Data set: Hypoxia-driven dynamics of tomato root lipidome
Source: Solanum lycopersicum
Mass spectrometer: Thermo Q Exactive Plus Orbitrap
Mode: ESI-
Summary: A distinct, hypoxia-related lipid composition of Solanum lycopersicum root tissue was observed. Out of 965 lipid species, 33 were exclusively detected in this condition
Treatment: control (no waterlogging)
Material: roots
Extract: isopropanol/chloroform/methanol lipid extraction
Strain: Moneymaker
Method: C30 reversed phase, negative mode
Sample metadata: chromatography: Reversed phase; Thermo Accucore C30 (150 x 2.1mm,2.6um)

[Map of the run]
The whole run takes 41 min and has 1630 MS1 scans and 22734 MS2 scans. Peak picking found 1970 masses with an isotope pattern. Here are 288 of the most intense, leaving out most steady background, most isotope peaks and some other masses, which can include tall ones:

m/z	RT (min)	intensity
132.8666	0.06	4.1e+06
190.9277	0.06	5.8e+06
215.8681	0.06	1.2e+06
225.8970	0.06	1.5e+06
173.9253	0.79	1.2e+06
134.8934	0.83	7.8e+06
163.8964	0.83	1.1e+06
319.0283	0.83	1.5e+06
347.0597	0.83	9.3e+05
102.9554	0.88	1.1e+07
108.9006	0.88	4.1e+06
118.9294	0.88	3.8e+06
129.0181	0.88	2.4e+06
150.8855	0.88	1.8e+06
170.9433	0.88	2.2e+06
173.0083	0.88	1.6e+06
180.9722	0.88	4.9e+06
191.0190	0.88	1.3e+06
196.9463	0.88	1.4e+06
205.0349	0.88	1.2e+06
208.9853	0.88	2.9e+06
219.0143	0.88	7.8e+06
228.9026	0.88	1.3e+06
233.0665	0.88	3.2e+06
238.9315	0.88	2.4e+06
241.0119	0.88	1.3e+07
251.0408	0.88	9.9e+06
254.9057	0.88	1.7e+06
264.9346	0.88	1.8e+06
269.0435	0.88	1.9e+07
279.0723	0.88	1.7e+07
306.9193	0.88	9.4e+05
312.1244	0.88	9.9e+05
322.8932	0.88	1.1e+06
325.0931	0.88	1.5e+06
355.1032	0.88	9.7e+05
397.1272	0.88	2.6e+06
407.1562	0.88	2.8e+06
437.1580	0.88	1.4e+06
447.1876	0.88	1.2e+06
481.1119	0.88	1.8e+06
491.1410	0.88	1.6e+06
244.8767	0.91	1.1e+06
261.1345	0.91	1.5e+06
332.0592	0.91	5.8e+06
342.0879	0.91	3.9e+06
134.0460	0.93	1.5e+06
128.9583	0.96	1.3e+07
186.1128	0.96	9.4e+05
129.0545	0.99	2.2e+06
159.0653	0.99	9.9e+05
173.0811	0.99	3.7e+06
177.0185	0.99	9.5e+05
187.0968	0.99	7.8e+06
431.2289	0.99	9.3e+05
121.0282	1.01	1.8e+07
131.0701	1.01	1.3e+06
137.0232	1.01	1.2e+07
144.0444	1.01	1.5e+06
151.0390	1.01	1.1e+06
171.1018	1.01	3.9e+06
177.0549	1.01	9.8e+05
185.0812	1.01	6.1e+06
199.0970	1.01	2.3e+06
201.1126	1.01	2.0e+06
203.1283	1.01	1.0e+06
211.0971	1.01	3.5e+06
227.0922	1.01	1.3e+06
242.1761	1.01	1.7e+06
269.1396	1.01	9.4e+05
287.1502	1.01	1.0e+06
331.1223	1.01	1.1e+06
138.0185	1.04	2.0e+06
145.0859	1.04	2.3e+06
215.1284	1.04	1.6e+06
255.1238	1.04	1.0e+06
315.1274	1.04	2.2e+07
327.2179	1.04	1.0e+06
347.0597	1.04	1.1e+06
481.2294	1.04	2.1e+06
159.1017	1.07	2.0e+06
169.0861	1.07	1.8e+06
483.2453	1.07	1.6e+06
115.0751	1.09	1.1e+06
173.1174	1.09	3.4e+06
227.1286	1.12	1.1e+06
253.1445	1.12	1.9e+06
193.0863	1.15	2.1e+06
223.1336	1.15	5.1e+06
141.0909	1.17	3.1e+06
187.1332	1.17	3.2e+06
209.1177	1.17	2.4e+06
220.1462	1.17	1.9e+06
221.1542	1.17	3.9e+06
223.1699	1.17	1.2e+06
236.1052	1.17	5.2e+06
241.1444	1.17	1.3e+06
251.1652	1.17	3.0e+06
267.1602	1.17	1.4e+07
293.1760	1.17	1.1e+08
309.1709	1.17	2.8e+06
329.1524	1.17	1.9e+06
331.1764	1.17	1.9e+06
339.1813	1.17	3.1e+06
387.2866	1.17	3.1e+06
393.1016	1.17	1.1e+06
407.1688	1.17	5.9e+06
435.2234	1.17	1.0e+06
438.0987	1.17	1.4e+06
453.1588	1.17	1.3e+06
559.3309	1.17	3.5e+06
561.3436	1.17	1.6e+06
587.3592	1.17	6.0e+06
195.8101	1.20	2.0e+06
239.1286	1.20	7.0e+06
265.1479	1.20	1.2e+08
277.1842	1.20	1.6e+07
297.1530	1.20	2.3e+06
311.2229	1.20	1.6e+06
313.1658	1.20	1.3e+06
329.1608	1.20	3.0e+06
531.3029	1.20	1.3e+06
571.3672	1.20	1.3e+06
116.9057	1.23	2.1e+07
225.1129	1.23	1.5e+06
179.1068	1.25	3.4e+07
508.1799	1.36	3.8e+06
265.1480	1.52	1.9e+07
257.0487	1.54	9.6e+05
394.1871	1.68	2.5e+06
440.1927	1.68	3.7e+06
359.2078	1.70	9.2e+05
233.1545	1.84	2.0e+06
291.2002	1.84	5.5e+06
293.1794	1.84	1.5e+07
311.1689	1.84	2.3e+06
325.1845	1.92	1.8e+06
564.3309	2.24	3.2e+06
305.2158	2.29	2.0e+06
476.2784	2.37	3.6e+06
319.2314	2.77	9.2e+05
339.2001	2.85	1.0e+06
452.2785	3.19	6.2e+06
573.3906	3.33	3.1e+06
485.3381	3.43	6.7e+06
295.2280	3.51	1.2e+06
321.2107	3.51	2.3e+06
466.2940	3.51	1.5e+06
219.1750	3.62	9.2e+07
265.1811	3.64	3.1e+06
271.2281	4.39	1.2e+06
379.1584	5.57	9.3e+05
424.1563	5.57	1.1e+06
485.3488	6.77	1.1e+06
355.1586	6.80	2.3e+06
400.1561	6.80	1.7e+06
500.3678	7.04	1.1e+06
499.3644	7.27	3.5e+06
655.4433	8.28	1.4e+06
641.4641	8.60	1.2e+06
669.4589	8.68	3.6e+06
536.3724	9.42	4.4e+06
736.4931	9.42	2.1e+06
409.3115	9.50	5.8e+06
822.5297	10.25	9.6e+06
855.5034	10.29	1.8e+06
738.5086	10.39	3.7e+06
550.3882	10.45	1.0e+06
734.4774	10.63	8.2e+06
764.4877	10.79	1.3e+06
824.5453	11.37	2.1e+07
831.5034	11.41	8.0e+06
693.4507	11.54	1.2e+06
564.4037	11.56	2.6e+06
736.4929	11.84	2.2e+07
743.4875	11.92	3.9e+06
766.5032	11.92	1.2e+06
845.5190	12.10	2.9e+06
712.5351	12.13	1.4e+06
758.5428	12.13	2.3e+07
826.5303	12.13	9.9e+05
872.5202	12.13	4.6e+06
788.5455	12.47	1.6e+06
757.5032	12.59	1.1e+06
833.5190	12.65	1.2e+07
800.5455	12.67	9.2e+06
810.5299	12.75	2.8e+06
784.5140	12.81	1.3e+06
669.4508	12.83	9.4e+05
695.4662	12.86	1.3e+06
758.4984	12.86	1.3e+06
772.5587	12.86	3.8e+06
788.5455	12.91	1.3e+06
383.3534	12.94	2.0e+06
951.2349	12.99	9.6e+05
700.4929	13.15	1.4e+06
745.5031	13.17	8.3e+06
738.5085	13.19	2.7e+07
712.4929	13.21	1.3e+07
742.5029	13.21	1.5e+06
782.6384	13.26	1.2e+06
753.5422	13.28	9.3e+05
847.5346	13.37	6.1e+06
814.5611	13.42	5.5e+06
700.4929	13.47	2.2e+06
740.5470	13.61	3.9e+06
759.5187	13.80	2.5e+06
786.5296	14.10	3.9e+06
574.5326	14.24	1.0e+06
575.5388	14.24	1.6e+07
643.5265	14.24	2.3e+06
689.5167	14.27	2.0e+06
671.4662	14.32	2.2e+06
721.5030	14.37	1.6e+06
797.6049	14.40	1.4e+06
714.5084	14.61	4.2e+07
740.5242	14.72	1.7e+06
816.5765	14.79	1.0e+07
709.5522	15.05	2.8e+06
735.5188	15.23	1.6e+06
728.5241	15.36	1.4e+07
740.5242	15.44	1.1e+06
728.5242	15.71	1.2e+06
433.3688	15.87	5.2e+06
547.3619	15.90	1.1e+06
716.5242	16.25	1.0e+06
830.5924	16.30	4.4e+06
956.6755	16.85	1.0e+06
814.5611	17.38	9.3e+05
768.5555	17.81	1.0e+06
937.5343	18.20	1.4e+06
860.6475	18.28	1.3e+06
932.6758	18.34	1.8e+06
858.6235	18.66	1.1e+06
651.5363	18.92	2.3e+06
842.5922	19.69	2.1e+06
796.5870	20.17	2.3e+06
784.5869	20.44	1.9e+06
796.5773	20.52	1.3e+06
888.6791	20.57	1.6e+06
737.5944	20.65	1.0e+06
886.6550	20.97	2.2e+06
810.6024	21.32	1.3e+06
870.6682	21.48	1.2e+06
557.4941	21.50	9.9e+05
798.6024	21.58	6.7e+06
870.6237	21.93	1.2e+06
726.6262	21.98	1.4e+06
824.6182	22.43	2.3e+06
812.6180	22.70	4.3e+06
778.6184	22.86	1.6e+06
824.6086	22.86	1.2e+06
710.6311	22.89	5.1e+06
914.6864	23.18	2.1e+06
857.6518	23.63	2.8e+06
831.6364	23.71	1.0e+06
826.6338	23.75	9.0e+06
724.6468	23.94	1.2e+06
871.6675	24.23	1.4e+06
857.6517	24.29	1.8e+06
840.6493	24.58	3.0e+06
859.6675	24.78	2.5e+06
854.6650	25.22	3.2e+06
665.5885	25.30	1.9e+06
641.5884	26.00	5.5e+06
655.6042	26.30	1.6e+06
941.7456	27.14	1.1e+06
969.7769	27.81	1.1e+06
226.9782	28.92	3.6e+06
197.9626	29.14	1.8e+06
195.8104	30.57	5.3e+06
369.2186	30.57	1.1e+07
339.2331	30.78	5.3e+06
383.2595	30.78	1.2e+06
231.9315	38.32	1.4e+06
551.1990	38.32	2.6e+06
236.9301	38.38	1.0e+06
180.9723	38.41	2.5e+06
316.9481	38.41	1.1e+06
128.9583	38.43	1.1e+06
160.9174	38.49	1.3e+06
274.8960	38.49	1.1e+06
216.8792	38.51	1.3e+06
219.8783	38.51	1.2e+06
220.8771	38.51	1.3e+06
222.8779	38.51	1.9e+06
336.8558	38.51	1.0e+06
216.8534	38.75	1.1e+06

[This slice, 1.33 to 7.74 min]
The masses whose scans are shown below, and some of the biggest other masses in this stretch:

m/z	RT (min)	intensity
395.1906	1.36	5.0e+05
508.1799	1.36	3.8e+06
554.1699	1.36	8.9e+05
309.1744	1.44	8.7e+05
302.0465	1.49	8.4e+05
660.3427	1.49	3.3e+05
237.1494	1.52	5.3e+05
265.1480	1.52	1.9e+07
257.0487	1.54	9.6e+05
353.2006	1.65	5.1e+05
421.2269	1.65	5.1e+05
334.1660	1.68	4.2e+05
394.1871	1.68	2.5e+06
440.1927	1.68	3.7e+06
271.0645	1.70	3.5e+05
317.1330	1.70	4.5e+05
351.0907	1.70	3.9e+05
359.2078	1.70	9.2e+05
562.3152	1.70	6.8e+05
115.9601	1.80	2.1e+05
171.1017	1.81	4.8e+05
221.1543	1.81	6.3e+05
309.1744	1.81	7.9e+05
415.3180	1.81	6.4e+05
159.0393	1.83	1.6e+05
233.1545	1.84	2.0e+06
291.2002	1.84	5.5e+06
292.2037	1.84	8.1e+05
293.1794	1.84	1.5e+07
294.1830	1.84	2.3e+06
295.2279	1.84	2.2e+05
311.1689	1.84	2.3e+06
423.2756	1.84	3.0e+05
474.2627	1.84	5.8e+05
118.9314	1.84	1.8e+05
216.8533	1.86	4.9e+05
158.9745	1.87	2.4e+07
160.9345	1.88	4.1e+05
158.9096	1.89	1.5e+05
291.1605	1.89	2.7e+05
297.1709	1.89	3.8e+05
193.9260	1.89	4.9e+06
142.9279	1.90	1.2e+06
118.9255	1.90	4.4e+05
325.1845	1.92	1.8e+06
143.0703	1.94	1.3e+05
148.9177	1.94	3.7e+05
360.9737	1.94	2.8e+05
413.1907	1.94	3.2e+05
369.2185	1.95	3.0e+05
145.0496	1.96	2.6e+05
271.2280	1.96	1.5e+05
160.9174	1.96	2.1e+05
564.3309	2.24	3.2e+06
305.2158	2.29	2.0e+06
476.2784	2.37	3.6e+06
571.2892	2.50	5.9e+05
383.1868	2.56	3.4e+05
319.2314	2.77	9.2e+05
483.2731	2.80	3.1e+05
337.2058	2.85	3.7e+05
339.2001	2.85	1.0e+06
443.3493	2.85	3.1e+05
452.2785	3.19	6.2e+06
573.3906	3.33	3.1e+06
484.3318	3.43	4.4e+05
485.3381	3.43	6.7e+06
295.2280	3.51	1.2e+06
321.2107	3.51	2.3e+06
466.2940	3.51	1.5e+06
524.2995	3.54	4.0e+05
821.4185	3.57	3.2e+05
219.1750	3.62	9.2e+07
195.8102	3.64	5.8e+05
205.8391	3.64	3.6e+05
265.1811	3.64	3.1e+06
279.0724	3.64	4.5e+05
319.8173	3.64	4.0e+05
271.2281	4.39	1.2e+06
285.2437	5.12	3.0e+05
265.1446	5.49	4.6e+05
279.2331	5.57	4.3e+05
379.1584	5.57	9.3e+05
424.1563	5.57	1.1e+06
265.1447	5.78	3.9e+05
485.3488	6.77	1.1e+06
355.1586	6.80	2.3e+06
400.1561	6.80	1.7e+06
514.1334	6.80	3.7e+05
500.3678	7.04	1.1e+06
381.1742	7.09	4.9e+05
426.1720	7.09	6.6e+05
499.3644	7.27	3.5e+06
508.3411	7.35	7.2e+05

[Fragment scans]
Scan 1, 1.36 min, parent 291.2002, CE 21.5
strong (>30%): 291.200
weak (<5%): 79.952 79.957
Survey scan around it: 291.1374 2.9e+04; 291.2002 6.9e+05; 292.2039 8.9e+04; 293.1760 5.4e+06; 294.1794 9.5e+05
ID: Likely formula C15H32O3S ([M-H]-, ion C15H31O3S-). Likely class: Organic sulfonic acids and derivatives.
Possible structures for C15H32O3S [M-H]- (probability):
- 0.26 pentadecane-1-sulfonic acid, CCCCCCCCCCCCCCCS(=O)(=O)O
- 0.03 pentadecane-4-sulfonic acid, CCCCCCCCCCCC(CCC)S(=O)(=O)O
- 0.71 none of these

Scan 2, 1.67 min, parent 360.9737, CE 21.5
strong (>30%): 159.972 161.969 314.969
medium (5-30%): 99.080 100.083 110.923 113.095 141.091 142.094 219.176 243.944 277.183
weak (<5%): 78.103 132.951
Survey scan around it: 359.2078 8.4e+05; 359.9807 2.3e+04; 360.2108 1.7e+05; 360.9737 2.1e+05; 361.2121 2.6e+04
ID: Tentative composition C14H10Cl3N2O3-. The selected precursor is its M+2 isotope peak.

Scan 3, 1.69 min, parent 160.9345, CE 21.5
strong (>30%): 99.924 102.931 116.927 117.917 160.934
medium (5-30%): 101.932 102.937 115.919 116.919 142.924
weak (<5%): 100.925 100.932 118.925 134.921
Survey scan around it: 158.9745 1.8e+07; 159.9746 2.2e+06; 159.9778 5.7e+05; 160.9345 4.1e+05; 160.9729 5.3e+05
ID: Likely inorganic or metal-containing ion. The spectrum may be mixed.

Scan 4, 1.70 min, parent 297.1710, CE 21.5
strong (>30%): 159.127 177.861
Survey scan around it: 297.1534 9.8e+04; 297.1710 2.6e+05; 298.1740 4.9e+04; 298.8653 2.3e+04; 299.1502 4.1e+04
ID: Tentative composition C16H25O5-. A better scan would help confirm this.

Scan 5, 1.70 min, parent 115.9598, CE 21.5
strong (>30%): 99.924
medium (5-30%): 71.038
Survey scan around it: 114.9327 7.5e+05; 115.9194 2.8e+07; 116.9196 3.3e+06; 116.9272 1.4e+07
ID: Likely inorganic or metal-containing ion. A better scan would help confirm this. The spectrum may be mixed.

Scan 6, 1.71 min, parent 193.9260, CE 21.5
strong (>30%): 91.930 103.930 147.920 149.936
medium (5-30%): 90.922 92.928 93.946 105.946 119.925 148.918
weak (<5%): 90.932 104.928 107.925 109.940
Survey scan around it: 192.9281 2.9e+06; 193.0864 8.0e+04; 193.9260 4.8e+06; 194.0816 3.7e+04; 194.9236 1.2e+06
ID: Likely inorganic or metal-containing ion.

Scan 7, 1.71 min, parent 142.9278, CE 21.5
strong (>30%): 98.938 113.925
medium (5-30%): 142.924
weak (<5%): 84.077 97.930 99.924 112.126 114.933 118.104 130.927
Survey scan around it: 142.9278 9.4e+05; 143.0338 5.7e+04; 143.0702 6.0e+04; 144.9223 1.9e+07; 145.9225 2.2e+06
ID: Likely inorganic or metal-containing ion.

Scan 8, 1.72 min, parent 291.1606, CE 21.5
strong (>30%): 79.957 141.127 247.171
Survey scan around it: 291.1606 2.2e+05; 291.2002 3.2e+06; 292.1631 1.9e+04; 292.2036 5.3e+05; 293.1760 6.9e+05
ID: Tentative composition C17H23O4-. The spectrum may be mixed.

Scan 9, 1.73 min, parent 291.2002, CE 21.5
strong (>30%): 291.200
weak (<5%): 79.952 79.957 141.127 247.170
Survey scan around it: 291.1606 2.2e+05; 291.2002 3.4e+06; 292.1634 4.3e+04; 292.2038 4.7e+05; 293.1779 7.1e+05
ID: Tentative composition C15H31O3S-. A better scan would help confirm this.

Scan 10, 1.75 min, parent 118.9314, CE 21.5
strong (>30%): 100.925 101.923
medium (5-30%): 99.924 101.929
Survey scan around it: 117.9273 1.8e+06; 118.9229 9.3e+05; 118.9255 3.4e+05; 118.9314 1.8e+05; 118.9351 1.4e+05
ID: Likely inorganic or metal-containing ion. The spectrum may be mixed.

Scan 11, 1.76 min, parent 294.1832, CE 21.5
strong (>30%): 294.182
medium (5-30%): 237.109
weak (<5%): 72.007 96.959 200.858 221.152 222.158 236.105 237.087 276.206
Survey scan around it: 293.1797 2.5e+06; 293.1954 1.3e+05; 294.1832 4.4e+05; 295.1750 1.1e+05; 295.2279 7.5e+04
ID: The ion is C14H29O4S-. The selected precursor is its M+1 isotope peak.

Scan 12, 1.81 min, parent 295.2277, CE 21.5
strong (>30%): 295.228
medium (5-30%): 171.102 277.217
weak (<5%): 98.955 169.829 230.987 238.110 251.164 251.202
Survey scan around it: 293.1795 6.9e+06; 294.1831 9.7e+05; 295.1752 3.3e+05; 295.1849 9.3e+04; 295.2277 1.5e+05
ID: The ion is C18H31O3-.
Peak assignments:
- 295.228 C18H31O3- (precursor)
- 277.217 C18H29O2- (H2O lost)
- 251.202 C16H27O2- (C2H4O lost)
- 171.102 C9H15O3-

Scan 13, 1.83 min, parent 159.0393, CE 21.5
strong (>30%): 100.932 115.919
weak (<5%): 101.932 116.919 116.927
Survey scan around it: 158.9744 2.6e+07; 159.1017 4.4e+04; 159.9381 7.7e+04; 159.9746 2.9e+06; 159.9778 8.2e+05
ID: Likely inorganic or metal-containing ion. The spectrum may be mixed.

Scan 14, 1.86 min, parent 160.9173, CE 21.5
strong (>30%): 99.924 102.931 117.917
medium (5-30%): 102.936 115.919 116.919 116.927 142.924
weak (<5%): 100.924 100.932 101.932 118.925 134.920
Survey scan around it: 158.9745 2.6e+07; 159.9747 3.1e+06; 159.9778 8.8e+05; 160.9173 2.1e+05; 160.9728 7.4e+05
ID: Likely inorganic or metal-containing ion. The spectrum may be mixed.

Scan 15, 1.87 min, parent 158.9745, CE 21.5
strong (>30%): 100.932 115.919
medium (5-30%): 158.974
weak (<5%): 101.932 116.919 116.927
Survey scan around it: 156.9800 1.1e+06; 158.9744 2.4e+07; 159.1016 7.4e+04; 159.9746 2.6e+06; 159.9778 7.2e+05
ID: Likely inorganic or metal-containing ion.

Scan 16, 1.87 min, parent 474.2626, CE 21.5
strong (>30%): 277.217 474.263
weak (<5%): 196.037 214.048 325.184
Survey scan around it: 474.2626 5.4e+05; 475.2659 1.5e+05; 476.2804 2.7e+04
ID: A weak lead: LPE 18:3, C23H42NO7P, [M-H]-.
Peak assignments:
- 474.263 C23H41NO7P- (precursor)
- 277.217 C18H29O2-

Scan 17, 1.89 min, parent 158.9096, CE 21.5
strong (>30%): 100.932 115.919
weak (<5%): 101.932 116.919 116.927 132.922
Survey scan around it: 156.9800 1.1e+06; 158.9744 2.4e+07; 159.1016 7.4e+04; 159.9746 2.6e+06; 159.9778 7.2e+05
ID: Likely inorganic or metal-containing ion. The spectrum may be mixed.

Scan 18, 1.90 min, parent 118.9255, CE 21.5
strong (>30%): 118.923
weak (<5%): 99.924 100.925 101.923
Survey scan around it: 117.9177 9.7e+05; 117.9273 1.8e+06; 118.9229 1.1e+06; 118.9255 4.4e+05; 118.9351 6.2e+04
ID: Likely inorganic or metal-containing ion.

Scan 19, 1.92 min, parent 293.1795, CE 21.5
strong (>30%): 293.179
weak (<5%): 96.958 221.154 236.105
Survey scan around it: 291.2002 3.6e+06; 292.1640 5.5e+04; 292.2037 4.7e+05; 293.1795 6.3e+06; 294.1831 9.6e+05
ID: [M-H]- of C14H30O4S; probably Myristyl sulfate, CCCCCCCCCCCCCCOS(=O)(=O)O or a near isomer.

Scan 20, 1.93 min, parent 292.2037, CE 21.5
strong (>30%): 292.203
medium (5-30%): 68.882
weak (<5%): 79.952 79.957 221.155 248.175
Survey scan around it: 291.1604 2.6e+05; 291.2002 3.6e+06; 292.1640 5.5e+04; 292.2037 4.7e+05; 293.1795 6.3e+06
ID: Tentative composition C15H31O3S-. The selected precursor is its M+1 isotope peak.

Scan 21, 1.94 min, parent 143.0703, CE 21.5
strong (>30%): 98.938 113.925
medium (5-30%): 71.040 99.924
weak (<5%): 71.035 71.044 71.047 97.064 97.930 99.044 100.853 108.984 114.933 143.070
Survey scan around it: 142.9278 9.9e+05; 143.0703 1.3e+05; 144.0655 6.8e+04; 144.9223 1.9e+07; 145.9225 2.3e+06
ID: Likely inorganic or metal-containing ion. The spectrum may be mixed.

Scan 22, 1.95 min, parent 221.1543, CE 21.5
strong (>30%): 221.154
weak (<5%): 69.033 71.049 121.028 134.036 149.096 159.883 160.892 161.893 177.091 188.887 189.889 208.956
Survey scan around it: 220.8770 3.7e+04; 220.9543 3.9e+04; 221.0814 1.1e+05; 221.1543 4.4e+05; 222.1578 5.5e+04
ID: Comes out with scan 19, which has this ion among its fragments, so it may be a piece formed before the scan. Without that clue: Likely inorganic or metal-containing ion. A better scan would help confirm this.

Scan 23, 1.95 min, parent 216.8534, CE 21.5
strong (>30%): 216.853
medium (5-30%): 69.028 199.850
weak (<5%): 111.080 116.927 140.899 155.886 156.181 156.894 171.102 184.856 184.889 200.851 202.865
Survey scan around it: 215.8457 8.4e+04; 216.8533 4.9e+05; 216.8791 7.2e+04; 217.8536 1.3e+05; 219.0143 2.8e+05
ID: Likely inorganic or metal-containing ion.

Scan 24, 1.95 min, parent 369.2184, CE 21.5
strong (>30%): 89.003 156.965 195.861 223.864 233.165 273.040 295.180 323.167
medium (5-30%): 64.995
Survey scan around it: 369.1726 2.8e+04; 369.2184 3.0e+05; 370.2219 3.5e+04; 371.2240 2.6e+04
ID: Tentative composition C22H29N2O3-. A better scan would help confirm this.

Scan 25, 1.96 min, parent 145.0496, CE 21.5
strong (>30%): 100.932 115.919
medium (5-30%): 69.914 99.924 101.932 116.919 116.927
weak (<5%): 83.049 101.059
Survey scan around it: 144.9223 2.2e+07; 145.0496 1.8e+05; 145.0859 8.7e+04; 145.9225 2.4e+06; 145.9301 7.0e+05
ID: Likely inorganic or metal-containing ion. The spectrum may be mixed.

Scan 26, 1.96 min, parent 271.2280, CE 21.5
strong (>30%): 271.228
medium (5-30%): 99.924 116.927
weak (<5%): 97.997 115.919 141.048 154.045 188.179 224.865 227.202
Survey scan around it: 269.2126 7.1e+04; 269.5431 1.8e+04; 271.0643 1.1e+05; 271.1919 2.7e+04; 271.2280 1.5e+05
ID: Likely inorganic or metal-containing ion.

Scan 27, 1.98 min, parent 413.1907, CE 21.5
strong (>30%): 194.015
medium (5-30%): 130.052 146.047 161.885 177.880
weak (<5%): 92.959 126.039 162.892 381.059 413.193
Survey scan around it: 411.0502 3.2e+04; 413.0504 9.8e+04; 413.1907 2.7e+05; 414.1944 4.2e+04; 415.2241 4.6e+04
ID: Tentative composition C23H29N2O3S-.
Possible structures for C23H30N2O3S [M-H]- (probability):
- 0.15 Cc1ccc2nc(S(=O)(=O)Cc3cc(C(C)(C)C)c(O)c(C(C)(C)C)c3)[nH]c2c1 (in silico)
- 0.85 none of these
Peak assignments:
- 413.193 C23H29N2O3S- (precursor)
- 194.015 C8H6N2O2S-•

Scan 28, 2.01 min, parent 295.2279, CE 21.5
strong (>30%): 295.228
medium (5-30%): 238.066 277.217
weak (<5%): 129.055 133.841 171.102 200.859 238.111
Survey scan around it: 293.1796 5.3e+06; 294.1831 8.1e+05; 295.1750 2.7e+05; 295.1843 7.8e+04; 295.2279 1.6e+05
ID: The ion is C18H31O3-.
Peak assignments:
- 295.228 C18H31O3- (precursor)
- 277.217 C18H29O2- (H2O lost)
- 171.102 C9H15O3-
- 129.055 C6H9O3-

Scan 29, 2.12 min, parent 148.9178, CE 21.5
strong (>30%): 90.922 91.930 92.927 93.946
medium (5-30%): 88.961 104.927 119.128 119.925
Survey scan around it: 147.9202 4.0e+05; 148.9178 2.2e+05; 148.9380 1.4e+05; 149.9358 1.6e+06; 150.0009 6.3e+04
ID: Likely inorganic or metal-containing ion.

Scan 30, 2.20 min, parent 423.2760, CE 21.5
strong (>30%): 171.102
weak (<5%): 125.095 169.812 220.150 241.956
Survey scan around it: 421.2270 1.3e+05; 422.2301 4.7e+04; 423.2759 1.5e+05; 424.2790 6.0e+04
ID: Tentative composition C24H39O6-. A better scan would help confirm this.
Peak assignments:
- 171.102 C9H15O3-

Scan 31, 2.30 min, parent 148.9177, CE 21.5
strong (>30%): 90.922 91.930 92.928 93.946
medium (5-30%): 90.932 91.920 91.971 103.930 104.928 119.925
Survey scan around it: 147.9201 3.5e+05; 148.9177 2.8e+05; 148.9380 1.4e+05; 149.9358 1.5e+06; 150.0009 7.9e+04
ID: Likely inorganic or metal-containing ion.

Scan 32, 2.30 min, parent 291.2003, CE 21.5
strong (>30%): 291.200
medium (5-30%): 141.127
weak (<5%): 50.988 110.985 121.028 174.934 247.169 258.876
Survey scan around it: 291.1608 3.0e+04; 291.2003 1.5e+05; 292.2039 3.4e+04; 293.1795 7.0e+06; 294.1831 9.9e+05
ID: Tentative composition C15H31O3S-. A better scan would help confirm this.

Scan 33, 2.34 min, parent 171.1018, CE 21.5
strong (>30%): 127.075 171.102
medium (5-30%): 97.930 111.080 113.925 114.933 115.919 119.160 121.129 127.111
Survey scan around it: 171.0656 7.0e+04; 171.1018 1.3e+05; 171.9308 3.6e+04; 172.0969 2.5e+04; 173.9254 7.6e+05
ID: Comes out with scan 30, which has this ion among its fragments, so it may be a piece broken off in the ion source. From this scan alone: Mass differences fit CO2 to 127.111, C2H4O2 to 111.080. Formula: undetermined. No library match.

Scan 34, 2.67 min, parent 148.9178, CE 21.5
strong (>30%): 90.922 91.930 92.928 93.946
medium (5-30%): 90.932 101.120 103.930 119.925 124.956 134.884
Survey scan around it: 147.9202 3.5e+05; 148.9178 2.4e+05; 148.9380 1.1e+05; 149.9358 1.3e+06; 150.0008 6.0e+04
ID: Likely inorganic or metal-containing ion.

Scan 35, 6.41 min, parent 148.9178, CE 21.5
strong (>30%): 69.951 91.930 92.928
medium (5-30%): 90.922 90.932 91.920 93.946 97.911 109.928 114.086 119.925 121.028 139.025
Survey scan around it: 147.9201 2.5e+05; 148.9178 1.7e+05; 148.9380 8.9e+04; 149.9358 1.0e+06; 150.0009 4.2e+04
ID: Likely inorganic or metal-containing ion.

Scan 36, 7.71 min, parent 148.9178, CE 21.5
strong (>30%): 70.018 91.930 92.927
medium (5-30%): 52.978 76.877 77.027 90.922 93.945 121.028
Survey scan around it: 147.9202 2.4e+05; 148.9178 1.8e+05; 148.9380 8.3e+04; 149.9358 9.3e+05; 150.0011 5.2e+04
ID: Likely inorganic or metal-containing ion.

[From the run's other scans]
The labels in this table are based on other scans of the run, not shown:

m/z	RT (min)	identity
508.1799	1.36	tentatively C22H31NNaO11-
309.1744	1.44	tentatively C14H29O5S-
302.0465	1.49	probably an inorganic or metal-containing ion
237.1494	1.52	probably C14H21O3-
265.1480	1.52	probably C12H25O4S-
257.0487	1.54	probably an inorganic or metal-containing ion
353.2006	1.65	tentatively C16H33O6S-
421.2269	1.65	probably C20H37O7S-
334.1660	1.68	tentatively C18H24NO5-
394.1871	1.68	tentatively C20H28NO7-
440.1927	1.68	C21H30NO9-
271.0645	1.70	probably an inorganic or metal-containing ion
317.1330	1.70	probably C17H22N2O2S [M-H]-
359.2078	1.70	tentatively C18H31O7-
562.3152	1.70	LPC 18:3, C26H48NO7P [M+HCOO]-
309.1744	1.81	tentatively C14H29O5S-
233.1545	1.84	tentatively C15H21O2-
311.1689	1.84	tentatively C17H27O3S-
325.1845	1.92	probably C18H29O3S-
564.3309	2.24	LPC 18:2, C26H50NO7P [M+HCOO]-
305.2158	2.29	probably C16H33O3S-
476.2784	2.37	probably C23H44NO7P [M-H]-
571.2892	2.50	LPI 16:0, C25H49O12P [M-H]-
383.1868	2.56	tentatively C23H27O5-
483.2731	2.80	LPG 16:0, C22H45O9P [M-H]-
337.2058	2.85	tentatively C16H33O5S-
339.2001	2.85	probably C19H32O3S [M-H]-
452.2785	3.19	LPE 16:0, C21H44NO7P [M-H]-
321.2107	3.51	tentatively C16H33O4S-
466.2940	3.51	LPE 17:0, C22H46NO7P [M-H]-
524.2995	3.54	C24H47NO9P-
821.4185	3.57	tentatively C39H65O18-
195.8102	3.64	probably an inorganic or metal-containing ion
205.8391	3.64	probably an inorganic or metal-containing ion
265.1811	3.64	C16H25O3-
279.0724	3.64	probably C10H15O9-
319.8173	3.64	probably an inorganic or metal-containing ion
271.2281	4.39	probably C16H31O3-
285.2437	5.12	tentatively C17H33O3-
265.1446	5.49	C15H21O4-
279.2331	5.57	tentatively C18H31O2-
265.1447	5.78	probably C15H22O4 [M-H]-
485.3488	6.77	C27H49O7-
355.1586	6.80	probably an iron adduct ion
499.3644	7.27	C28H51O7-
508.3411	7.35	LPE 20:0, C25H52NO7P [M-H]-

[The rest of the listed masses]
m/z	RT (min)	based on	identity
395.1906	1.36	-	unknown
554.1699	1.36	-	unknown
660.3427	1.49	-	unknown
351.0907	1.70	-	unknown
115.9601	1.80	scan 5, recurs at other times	probably an inorganic or metal-containing ion (perhaps background, or a peak's tail)
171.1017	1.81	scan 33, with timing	probably an in-source fragment of the molecule that gives 423.2756 (tentatively C24H39O6-)
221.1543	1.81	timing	probably an in-source fragment of the molecule that gives 293.1794 (likely Myristyl sulfate or an isomer), usually a lab contaminant
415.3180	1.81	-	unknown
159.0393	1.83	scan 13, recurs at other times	probably an inorganic or metal-containing ion (perhaps background, or a peak's tail)
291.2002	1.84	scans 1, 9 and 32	probably C15H32O3S [M-H]-
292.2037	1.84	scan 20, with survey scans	probably an isotope peak of 291.2002
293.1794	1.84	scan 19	likely Myristyl sulfate or an isomer, C14H30O4S [M-H]-, usually a lab contaminant
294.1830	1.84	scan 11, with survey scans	probably an isotope peak of 293.1794
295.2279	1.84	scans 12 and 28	C18H31O3-
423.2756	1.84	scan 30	tentatively C24H39O6-
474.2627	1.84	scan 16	tentatively LPE 18:3, C23H42NO7P [M-H]-
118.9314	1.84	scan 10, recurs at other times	probably an inorganic or metal-containing ion (perhaps background, or a peak's tail)
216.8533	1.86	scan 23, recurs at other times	probably an inorganic or metal-containing ion (perhaps background, or a peak's tail)
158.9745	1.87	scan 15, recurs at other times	probably an inorganic or metal-containing ion (perhaps background, or a peak's tail)
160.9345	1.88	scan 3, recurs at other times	probably an inorganic or metal-containing ion (perhaps background, or a peak's tail)
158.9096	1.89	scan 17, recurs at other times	probably an inorganic or metal-containing ion (perhaps background, or a peak's tail)
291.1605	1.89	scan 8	tentatively C17H23O4- (the spectrum may be mixed)
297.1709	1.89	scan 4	tentatively C16H25O5-
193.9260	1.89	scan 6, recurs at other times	probably an inorganic or metal-containing ion (perhaps background, or a peak's tail)
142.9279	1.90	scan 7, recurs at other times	probably an inorganic or metal-containing ion (perhaps background, or a peak's tail)
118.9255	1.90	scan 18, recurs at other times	probably an inorganic or metal-containing ion (perhaps background, or a peak's tail)
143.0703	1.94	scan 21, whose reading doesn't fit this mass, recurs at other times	unknown (perhaps background, or a peak's tail)
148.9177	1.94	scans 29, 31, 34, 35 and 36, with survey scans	probably an isotope peak of 146.9206
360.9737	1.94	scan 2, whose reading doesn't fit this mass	unknown
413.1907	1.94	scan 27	tentatively C23H29N2O3S-
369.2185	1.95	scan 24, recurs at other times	tentatively C22H29N2O3- (perhaps background, or a peak's tail)
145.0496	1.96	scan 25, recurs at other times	probably an inorganic or metal-containing ion (perhaps background, or a peak's tail)
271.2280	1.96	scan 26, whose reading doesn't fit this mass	unknown
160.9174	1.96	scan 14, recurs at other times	probably an inorganic or metal-containing ion (perhaps background, or a peak's tail)
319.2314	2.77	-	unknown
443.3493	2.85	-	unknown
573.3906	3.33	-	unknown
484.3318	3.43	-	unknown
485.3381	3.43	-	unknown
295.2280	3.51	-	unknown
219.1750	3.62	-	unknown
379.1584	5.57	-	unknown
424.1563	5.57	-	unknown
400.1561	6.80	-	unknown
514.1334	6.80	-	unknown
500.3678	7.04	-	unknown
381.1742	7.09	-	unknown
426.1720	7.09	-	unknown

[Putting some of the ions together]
- At 1.84 min, 2 masses probably come from one molecule, likely Myristyl sulfate or an isomer (C14H30O4S), usually a lab contaminant: 293.1794 [M-H]- and 221.1543 fragment.